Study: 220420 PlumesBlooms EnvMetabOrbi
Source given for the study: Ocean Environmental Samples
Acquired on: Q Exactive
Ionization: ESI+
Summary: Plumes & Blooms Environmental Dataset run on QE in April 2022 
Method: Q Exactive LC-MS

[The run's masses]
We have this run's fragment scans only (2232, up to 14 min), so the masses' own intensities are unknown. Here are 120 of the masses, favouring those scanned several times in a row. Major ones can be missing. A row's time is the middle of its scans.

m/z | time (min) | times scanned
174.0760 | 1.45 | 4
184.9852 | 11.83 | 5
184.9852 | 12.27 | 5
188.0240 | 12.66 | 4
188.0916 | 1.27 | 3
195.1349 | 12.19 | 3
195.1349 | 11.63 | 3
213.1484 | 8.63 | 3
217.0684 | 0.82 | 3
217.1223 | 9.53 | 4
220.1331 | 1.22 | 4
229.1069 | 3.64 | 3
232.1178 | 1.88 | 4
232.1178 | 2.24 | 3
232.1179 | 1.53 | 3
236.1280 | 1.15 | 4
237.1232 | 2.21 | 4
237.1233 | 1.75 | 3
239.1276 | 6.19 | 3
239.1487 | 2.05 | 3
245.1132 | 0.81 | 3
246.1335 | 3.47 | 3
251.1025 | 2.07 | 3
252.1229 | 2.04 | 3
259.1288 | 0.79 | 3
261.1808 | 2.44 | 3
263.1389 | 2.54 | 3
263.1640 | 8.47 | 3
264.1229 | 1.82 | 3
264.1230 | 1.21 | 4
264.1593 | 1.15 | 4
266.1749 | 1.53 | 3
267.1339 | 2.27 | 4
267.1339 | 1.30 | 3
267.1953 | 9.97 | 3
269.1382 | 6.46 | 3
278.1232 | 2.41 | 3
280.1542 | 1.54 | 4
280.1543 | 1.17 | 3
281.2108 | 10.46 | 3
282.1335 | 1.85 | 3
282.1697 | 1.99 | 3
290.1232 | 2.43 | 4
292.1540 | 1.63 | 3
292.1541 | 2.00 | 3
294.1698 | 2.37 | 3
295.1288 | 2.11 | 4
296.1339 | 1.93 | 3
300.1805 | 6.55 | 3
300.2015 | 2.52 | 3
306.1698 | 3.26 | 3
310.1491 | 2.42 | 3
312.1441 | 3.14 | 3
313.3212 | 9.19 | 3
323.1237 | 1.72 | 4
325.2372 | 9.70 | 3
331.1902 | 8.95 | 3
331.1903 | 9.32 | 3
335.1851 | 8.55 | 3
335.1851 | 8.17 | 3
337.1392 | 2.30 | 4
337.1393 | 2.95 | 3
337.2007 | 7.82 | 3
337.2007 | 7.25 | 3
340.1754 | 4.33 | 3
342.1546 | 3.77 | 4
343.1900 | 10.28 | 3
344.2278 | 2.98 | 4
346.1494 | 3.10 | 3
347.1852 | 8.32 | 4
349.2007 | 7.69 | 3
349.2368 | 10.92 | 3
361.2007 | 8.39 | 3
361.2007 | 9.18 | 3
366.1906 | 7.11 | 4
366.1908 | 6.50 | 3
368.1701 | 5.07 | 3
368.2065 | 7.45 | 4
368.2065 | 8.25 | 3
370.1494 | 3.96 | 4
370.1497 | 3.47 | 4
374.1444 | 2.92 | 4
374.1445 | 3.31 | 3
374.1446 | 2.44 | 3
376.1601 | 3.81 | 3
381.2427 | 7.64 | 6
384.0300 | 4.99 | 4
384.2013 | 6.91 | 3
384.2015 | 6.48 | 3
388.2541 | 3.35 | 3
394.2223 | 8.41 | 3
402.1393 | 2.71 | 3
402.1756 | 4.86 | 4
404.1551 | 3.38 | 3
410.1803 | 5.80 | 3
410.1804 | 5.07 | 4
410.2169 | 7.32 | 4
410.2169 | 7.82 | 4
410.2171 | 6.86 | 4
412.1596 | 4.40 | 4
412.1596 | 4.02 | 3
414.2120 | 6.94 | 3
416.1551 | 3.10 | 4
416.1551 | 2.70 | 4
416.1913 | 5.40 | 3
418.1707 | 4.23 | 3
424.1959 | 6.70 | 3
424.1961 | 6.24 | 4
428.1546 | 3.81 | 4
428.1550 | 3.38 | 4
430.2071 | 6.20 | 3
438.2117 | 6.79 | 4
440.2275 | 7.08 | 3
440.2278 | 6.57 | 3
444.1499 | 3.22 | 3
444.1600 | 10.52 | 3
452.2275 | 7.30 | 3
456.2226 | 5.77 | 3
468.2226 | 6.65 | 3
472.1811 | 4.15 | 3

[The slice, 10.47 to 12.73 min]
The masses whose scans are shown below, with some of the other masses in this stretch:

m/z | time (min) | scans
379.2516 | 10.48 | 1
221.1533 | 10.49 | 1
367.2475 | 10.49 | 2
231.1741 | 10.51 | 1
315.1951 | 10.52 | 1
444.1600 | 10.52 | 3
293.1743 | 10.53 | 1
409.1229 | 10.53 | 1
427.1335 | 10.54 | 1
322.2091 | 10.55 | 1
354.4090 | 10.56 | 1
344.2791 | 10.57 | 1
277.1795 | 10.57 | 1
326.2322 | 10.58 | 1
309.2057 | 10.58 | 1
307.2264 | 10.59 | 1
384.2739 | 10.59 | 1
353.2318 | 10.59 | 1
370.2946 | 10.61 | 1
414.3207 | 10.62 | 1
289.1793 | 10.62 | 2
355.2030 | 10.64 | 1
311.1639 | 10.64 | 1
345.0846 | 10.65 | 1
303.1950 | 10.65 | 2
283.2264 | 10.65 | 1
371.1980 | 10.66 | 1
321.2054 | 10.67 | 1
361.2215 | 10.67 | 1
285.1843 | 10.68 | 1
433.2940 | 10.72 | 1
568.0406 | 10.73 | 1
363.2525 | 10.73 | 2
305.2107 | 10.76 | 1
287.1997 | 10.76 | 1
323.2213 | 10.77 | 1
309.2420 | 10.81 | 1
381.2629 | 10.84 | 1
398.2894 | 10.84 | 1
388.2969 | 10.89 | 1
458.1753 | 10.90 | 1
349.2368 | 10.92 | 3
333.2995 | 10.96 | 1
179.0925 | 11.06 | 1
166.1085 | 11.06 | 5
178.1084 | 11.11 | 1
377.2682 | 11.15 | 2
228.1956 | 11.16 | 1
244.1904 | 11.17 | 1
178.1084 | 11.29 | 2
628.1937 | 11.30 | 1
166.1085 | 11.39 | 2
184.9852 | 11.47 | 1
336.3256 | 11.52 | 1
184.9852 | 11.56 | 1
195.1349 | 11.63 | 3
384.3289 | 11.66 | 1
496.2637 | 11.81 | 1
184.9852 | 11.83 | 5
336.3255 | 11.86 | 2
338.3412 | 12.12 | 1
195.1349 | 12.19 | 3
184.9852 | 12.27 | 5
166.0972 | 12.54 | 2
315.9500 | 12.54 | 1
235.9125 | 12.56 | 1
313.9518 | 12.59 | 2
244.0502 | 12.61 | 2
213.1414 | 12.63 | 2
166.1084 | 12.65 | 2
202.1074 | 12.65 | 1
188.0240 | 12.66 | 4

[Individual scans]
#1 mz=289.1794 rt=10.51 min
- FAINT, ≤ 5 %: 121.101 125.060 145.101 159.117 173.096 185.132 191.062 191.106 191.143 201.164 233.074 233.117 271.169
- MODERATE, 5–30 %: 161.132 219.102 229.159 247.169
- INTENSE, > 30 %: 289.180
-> Ion formula C18H25O3+; adduct and structure open.
Fragment ions: 289.180: C18H25O3+ precursor; 271.169: C18H23O2+; 247.169: C16H23O2+; 233.117: C14H17O3+; 229.159: C16H21O+; 219.102: C13H15O3+; 201.164: C15H21+; 191.143: C13H19O+; 191.106: C12H15O2+; 185.132: C14H17+; 173.096: C12H13O+; 161.132: C12H17+; 159.117: C12H15+; 145.101: C11H13+; 125.060: C7H9O2+; 121.101: C9H13+

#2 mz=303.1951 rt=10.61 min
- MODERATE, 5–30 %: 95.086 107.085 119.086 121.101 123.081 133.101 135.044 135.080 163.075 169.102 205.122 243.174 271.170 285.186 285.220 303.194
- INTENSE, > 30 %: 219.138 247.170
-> Ion formula C19H27O3+; adduct and structure open. May be an in-source fragment.
Fragment ions: 303.194: C19H27O3+ precursor; 271.170: C18H23O2+; 247.170: C16H23O2+; 243.174: C17H23O+; 219.138: C14H19O2+; 205.122: C13H17O2+; 169.102: C13H13+; 163.075: C10H11O2+; 135.080: C9H11O+; 135.044: C8H7O2+; 133.101: C10H13+; 123.081: C8H11O+; 121.101: C9H13+; 119.086: C9H11+; 107.085: C8H11+; 95.086: C7H11+

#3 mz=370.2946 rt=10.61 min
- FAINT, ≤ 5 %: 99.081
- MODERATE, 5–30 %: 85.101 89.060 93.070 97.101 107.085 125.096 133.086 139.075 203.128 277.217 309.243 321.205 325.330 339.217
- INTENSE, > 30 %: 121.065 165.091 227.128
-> Likely formula C21H36O4 ([M+NH4]+, ion C21H40NO4+). Class: Phenol ethers.
Chance of each structure for C21H36O4 [M+NH4]+: CCCCCCC(C)(C)c1ccc(OCCOCCOCCO)cc1: 0.29; not listed: 0.71
Fragment ions: 309.243: C19H33O3+; 277.217: C18H29O2+; 227.128: C12H19O4+; 203.128: C10H19O4+; 165.091: C10H13O2+; 139.075: C8H11O2+; 125.096: C8H13O+; 121.065: C8H9O+; 107.085: C8H11+; 99.081: C6H11O+; 97.101: C7H13+; 93.070: C7H9+; 85.101: C6H13+

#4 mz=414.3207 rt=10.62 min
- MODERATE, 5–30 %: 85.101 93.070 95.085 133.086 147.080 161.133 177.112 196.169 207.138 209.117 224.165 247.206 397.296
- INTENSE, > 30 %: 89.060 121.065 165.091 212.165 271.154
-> Ion formula C23H44NO5+; adduct and structure open.
Fragment ions: 271.154: C14H23O5+; 224.165: C13H22NO2+; 212.165: C12H22NO2+; 209.117: C12H17O3+; 207.138: C13H19O2+; 196.169: C12H22NO+; 165.091: C10H13O2+; 161.133: C12H17+; 147.080: C10H11O+; 121.065: C8H9O+; 95.085: C7H11+; 93.070: C7H9+; 85.101: C6H13+

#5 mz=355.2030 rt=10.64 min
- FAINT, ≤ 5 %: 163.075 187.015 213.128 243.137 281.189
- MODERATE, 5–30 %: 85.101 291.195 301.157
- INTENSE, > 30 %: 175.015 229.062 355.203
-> Likely formula C19H31O4P ([M+H]+, ion C19H32O4P+). Class: Organic phosphoric acids and derivatives.
Fragment ions: 355.203: C19H32O4P+ precursor; 301.157: C15H26O4P+; 229.062: C10H14O4P+; 187.015: C7H8O4P+; 175.015: C6H8O4P+; 85.101: C6H13+

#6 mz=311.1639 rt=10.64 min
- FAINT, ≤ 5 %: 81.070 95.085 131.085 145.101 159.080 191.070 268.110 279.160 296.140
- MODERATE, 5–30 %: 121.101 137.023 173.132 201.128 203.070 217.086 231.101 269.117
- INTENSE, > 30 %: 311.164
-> Ion formula C20H23O3+; adduct and structure open.
Fragment ions: 311.164: C20H23O3+ precursor; 296.140: C19H20O3+•; 269.117: C17H17O3+; 268.110: C17H16O3+•; 231.101: C14H15O3+; 217.086: C13H13O3+; 203.070: C12H11O3+; 201.128: C14H17O+; 191.070: C11H11O3+; 173.132: C13H17+; 159.080: C11H11O+; 145.101: C11H13+; 137.023: C7H5O3+; 131.085: C10H11+; 121.101: C9H13+; 95.085: C7H11+; 81.070: C6H9+

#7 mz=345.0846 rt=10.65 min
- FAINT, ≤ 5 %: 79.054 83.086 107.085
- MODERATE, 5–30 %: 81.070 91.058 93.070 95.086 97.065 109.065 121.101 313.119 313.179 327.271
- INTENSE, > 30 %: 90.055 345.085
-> Fragments with one fitting formula: 121.101 C9H13+, 109.065 C7H9O+, 97.065 C6H9O+, 95.086 C7H11+, 93.070 C7H9+, 90.055 C3H8NO2+, 81.070 C6H9+. Formula candidates: C13H18N2O7P+ 0.20; C14H18ClN2O6+ 0.18.

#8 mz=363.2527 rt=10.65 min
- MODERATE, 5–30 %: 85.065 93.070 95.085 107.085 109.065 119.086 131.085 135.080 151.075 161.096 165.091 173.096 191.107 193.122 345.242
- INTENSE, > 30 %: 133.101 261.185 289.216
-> Ion formula C22H35O4+; adduct and structure open.
Fragment ions: 345.242: C22H33O3+; 289.216: C19H29O2+; 261.185: C17H25O2+; 193.122: C12H17O2+; 191.107: C12H15O2+; 173.096: C12H13O+; 165.091: C10H13O2+; 161.096: C11H13O+; 151.075: C9H11O2+; 135.080: C9H11O+; 133.101: C10H13+; 131.085: C10H11+; 119.086: C9H11+; 109.065: C7H9O+; 107.085: C8H11+; 95.085: C7H11+; 93.070: C7H9+; 85.065: C5H9O+

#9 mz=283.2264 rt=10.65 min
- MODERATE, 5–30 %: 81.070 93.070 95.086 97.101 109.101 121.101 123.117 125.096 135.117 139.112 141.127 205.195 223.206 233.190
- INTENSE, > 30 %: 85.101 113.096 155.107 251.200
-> Ion formula C17H31O3+; adduct and structure open.
Fragment ions: 251.200: C16H27O2+; 233.190: C16H25O+; 223.206: C15H27O+; 205.195: C15H25+; 155.107: C9H15O2+; 141.127: C9H17O+; 139.112: C9H15O+; 135.117: C10H15+; 125.096: C8H13O+; 123.117: C9H15+; 121.101: C9H13+; 113.096: C7H13O+; 109.101: C8H13+; 97.101: C7H13+; 95.086: C7H11+; 93.070: C7H9+; 85.101: C6H13+; 81.070: C6H9+

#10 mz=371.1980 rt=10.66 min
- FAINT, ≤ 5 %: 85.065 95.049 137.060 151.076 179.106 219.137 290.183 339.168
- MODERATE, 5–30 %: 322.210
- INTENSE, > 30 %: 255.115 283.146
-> Formula candidates: C19H32O5P+ 0.19.

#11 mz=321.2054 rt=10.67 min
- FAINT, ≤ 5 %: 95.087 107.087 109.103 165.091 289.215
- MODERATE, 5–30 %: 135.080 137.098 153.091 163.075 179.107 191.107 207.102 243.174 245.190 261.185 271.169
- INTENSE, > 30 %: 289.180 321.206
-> Ion formula C19H29O4+; adduct and structure open.
Fragment ions: 321.206: C19H29O4+ precursor; 289.180: C18H25O3+; 271.169: C18H23O2+; 261.185: C17H25O2+; 245.190: C17H25O+; 243.174: C17H23O+; 207.102: C12H15O3+; 191.107: C12H15O2+; 179.107: C11H15O2+; 165.091: C10H13O2+; 163.075: C10H11O2+; 153.091: C9H13O2+; 135.080: C9H11O+

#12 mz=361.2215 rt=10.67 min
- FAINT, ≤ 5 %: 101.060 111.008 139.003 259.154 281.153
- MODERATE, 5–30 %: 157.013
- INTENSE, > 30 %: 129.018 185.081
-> Level 2: Tributyl citrate | C18H32O7 | [M+H]+ | CCCCOC(=O)CC(O)(CC(=O)OCCCC)C(=O)OCCCC. Class: Organic acids and derivatives > Carboxylic acids and derivatives.
Fragment ions: 185.081: C9H13O4+; 157.013: C6H5O5+; 129.018: C5H5O4+; 111.008: C5H3O3+

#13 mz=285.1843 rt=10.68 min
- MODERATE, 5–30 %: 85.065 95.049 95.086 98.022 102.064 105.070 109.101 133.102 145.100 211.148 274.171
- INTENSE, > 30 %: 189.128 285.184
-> Ion formula C19H25O2+; adduct and structure open.
Fragment ions: 285.184: C19H25O2+ precursor; 211.148: C16H19+; 189.128: C13H17O+; 145.100: C11H13+; 133.102: C10H13+; 109.101: C8H13+; 105.070: C8H9+; 95.086: C7H11+; 95.049: C6H7O+; 85.065: C5H9O+

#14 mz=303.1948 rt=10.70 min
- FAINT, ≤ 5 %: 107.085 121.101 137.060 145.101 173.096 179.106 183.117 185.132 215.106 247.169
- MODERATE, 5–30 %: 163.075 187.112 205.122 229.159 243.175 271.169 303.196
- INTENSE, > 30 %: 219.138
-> Ion formula C19H27O3+; adduct and structure open. May be an in-source fragment.
Fragment ions: 303.196: C19H27O3+ precursor; 271.169: C18H23O2+; 243.175: C17H23O+; 229.159: C16H21O+; 219.138: C14H19O2+; 215.106: C14H15O2+; 205.122: C13H17O2+; 187.112: C13H15O+; 185.132: C14H17+; 183.117: C14H15+; 179.106: C11H15O2+; 163.075: C10H11O2+; 145.101: C11H13+; 121.101: C9H13+; 107.085: C8H11+

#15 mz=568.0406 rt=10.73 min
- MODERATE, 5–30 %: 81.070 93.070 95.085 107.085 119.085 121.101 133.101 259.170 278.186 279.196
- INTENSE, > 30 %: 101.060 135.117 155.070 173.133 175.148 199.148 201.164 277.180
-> Fragments with one fitting formula: 173.133 C13H17+, 155.070 C8H11O3+, 135.117 C10H15+, 133.101 C10H13+, 121.101 C9H13+, 119.085 C9H11+, 107.085 C8H11+, 101.060 C5H9O2+, 95.085 C7H11+, 93.070 C7H9+, 81.070 C6H9+.

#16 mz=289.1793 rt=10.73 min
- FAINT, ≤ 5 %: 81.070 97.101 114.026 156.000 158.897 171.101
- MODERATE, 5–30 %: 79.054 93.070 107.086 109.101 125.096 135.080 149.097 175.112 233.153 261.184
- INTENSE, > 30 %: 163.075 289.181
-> Ion formula C18H25O3+; adduct and structure open.
Fragment ions: 289.181: C18H25O3+ precursor; 233.153: C15H21O2+; 175.112: C12H15O+; 171.101: C9H15O3+; 163.075: C10H11O2+; 149.097: C10H13O+; 135.080: C9H11O+; 125.096: C8H13O+; 109.101: C8H13+; 107.086: C8H11+; 97.101: C7H13+; 93.070: C7H9+; 81.070: C6H9+; 79.054: C6H7+

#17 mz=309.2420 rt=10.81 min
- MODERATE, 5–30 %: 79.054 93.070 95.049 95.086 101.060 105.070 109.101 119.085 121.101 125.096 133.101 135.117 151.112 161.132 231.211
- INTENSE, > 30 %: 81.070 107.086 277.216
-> Likely the lipid FA 18:3;O methyl ester (C19H32O3, [M+H]+).
Fragment ions: 277.216: C18H29O2+; 231.211: C17H27+; 161.132: C12H17+; 151.112: C10H15O+; 135.117: C10H15+; 133.101: C10H13+; 125.096: C8H13O+; 121.101: C9H13+; 119.085: C9H11+; 109.101: C8H13+; 107.086: C8H11+; 105.070: C8H9+; 101.060: C5H9O2+; 95.086: C7H11+; 95.049: C6H7O+; 93.070: C7H9+; 81.070: C6H9+; 79.054: C6H7+

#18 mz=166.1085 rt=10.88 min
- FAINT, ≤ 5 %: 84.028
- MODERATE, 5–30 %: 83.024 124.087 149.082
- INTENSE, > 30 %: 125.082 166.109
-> Ion formula C7H12N5+; adduct and structure open.
Fragment ions: 166.109: C7H12N5+ precursor; 149.082: C7H9N4+; 125.082: C5H9N4+; 124.087: C6H10N3+

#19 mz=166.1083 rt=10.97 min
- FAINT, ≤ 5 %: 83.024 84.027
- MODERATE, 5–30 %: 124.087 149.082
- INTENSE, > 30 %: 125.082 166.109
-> Ion formula C7H12N5+; adduct and structure open.
Fragment ions: 166.109: C7H12N5+ precursor; 149.082: C7H9N4+; 125.082: C5H9N4+; 124.087: C6H10N3+

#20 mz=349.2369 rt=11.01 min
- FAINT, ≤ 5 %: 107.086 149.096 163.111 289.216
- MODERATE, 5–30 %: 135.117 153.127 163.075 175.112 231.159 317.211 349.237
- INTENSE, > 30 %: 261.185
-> Likely formula C21H32O4 ([M+H]+, ion C21H33O4+).
Fragment ions: 349.237: C21H33O4+ precursor; 317.211: C20H29O3+; 261.185: C17H25O2+; 231.159: C12H23O4+; 175.112: C12H15O+; 163.075: C10H11O2+; 153.127: C10H17O+; 149.096: C10H13O+; 135.117: C10H15+

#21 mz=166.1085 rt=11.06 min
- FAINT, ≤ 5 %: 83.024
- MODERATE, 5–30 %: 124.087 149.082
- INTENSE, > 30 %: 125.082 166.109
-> Ion formula C7H12N5+; adduct and structure open.
Fragment ions: 166.109: C7H12N5+ precursor; 149.082: C7H9N4+; 125.082: C5H9N4+; 124.087: C6H10N3+

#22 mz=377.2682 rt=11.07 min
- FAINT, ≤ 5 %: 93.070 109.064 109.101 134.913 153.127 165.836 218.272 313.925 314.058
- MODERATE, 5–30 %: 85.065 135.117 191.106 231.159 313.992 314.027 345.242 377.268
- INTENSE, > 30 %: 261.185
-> Ion formula C23H37O4+; adduct and structure open.
Fragment ions: 377.268: C23H37O4+ precursor; 345.242: C22H33O3+; 261.185: C17H25O2+; 231.159: C12H23O4+; 191.106: C12H15O2+; 153.127: C10H17O+; 135.117: C10H15+; 85.065: C5H9O+

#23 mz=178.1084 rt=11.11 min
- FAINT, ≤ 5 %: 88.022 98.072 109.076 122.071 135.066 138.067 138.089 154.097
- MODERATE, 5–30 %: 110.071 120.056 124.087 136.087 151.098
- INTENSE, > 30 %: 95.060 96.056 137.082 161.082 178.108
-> Ion formula C8H12N5+; adduct and structure open.
Fragment ions: 178.108: C8H12N5+ precursor; 161.082: C8H9N4+; 151.098: C7H11N4+; 137.082: C6H9N4+; 136.087: C7H10N3+; 124.087: C6H10N3+; 122.071: C6H8N3+; 120.056: C6H6N3+; 110.071: C5H8N3+; 96.056: C4H6N3+; 95.060: C5H7N2+

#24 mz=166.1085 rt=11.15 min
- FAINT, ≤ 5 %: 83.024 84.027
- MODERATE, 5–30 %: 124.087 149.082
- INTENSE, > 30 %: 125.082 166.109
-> Ion formula C7H12N5+; adduct and structure open.
Fragment ions: 166.109: C7H12N5+ precursor; 149.082: C7H9N4+; 125.082: C5H9N4+; 124.087: C6H10N3+

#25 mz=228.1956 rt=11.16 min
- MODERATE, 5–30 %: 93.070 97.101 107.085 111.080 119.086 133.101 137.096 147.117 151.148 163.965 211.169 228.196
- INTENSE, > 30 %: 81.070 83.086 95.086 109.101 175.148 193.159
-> Ion formula C13H26NO2+; adduct and structure open. Class: Fatty Acyls.
Fragment ions: 228.196: C13H26NO2+ precursor; 211.169: C13H23O2+; 193.159: C13H21O+; 175.148: C13H19+; 151.148: C11H19+; 147.117: C11H15+; 133.101: C10H13+; 119.086: C9H11+; 111.080: C7H11O+; 109.101: C8H13+; 107.085: C8H11+; 97.101: C7H13+; 95.086: C7H11+; 93.070: C7H9+; 83.086: C6H11+; 81.070: C6H9+

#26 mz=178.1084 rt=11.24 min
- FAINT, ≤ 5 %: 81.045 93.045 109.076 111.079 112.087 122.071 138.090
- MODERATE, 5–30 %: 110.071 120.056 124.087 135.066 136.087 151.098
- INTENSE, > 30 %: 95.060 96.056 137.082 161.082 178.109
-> Ion formula C8H12N5+; adduct and structure open.
Fragment ions: 178.109: C8H12N5+ precursor; 161.082: C8H9N4+; 151.098: C7H11N4+; 137.082: C6H9N4+; 136.087: C7H10N3+; 135.066: C6H7N4+; 124.087: C6H10N3+; 120.056: C6H6N3+; 110.071: C5H8N3+; 96.056: C4H6N3+; 95.060: C5H7N2+; 93.045: C5H5N2+

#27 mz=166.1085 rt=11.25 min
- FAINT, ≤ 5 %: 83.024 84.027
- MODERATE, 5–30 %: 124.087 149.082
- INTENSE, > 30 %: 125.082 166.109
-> Ion formula C7H12N5+; adduct and structure open.
Fragment ions: 166.109: C7H12N5+ precursor; 149.082: C7H9N4+; 125.082: C5H9N4+; 124.087: C6H10N3+

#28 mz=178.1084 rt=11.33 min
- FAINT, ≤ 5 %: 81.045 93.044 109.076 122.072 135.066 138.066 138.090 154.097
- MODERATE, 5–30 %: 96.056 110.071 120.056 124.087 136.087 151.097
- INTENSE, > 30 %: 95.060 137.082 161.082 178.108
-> Ion formula C8H12N5+; adduct and structure open.
Fragment ions: 178.108: C8H12N5+ precursor; 161.082: C8H9N4+; 151.097: C7H11N4+; 137.082: C6H9N4+; 136.087: C7H10N3+; 124.087: C6H10N3+; 120.056: C6H6N3+; 110.071: C5H8N3+; 96.056: C4H6N3+; 95.060: C5H7N2+

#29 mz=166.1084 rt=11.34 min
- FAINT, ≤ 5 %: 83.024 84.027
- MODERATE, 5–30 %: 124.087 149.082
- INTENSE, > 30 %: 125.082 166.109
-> Ion formula C7H12N5+; adduct and structure open.
Fragment ions: 166.109: C7H12N5+ precursor; 149.082: C7H9N4+; 125.082: C5H9N4+; 124.087: C6H10N3+

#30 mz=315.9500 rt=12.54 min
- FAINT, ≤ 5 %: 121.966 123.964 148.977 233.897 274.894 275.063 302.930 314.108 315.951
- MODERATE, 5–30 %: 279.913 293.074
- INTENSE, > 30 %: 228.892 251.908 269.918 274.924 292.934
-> Likely inorganic or metal-containing ion.

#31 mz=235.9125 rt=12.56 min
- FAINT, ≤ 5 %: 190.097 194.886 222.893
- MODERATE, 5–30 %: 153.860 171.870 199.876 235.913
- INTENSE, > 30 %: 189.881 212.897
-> Likely inorganic or metal-containing ion.

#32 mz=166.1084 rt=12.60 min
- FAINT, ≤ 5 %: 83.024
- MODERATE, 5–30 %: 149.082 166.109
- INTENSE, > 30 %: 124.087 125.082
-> Ion formula C7H12N5+; adduct and structure open.
Fragment ions: 166.109: C7H12N5+ precursor; 149.082: C7H9N4+; 125.082: C5H9N4+; 124.087: C6H10N3+

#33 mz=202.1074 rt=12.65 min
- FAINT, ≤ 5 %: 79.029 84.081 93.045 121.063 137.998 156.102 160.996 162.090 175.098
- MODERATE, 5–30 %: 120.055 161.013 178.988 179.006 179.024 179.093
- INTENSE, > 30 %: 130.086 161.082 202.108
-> Tentative composition C9H16NO4+. This spectrum alone may not be enough to confirm it.

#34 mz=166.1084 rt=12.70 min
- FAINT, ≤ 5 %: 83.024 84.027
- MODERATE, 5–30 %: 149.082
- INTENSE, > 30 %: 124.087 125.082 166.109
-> Ion formula C7H12N5+; adduct and structure open.
Fragment ions: 166.109: C7H12N5+ precursor; 149.082: C7H9N4+; 125.082: C5H9N4+; 124.087: C6H10N3+

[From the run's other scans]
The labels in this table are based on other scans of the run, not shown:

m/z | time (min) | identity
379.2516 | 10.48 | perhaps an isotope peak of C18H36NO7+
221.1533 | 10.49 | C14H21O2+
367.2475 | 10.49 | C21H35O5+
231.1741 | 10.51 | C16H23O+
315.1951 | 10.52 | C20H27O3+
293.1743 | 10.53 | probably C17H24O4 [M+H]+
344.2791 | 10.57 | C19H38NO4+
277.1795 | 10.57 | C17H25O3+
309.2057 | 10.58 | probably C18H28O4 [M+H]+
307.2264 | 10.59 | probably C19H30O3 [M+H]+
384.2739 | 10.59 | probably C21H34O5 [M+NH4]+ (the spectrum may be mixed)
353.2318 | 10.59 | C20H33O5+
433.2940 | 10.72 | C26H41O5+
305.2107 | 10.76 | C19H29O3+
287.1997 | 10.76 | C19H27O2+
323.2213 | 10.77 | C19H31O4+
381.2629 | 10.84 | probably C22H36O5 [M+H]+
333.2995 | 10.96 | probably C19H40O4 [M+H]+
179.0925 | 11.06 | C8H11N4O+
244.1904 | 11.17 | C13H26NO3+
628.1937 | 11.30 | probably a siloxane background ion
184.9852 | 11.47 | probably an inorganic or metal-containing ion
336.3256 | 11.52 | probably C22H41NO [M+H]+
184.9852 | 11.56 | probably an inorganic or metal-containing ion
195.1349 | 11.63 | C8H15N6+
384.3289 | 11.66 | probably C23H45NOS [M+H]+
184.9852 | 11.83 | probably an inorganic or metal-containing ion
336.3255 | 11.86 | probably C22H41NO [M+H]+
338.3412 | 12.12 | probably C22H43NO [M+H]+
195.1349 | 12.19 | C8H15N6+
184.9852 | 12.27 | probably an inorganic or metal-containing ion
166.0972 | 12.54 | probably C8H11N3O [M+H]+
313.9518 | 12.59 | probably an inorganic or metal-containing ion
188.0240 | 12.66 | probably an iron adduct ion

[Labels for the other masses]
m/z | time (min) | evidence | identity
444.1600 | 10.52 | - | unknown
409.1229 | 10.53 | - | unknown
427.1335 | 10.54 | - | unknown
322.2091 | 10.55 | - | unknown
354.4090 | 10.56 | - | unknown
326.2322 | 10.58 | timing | probably [M+NH4]+ of the molecule that gives 309.2057 (C18H28O4)
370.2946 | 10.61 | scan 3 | probably C21H36O4 [M+NH4]+
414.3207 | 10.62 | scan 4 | C23H44NO5+
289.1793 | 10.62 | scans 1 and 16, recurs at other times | C18H25O3+ (perhaps background, or a peak's tail)
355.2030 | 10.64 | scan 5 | probably C19H31O4P [M+H]+
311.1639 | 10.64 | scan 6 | C20H23O3+
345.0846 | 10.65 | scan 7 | unknown
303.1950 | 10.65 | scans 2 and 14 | C19H27O3+
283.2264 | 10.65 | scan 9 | C17H31O3+
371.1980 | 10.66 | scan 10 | unknown
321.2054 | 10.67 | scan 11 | C19H29O4+
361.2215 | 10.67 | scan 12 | putatively Tributyl citrate, C18H32O7 [M+H]+, usually a lab contaminant
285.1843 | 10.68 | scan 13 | C19H25O2+
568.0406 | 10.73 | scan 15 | unknown
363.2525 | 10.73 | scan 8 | C22H35O4+
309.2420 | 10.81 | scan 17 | likely FA 18:3;O methyl ester, C19H32O3 [M+H]+
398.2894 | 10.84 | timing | probably [M+NH4]+ of the molecule that gives 381.2629 (C22H36O5)
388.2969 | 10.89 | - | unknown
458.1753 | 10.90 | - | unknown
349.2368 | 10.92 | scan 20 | probably C21H32O4 [M+H]+
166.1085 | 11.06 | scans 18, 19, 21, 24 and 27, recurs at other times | C7H12N5+ (perhaps background, or a peak's tail)
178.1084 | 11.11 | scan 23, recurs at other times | C8H12N5+ (perhaps background, or a peak's tail)
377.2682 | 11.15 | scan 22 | C23H37O4+
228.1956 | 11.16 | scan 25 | C13H26NO2+
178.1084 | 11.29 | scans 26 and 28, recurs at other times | C8H12N5+ (perhaps background, or a peak's tail)
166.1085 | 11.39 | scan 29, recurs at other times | C7H12N5+ (perhaps background, or a peak's tail)
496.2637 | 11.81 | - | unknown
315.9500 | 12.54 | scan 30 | probably an inorganic or metal-containing ion
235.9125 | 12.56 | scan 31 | probably an inorganic or metal-containing ion
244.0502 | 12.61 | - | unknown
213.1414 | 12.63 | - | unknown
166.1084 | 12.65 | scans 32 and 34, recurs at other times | C7H12N5+ (perhaps background, or a peak's tail)
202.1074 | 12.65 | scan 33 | tentatively C9H16NO4+

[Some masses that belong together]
- At 10.58 min, 2 masses probably come from one molecule, C18H28O4: 309.2057 [M+H]+ and 326.2322 [M+NH4]+.
- At 10.84 min, 2 masses probably come from one molecule, C22H36O5: 381.2629 [M+H]+ and 398.2894 [M+NH4]+.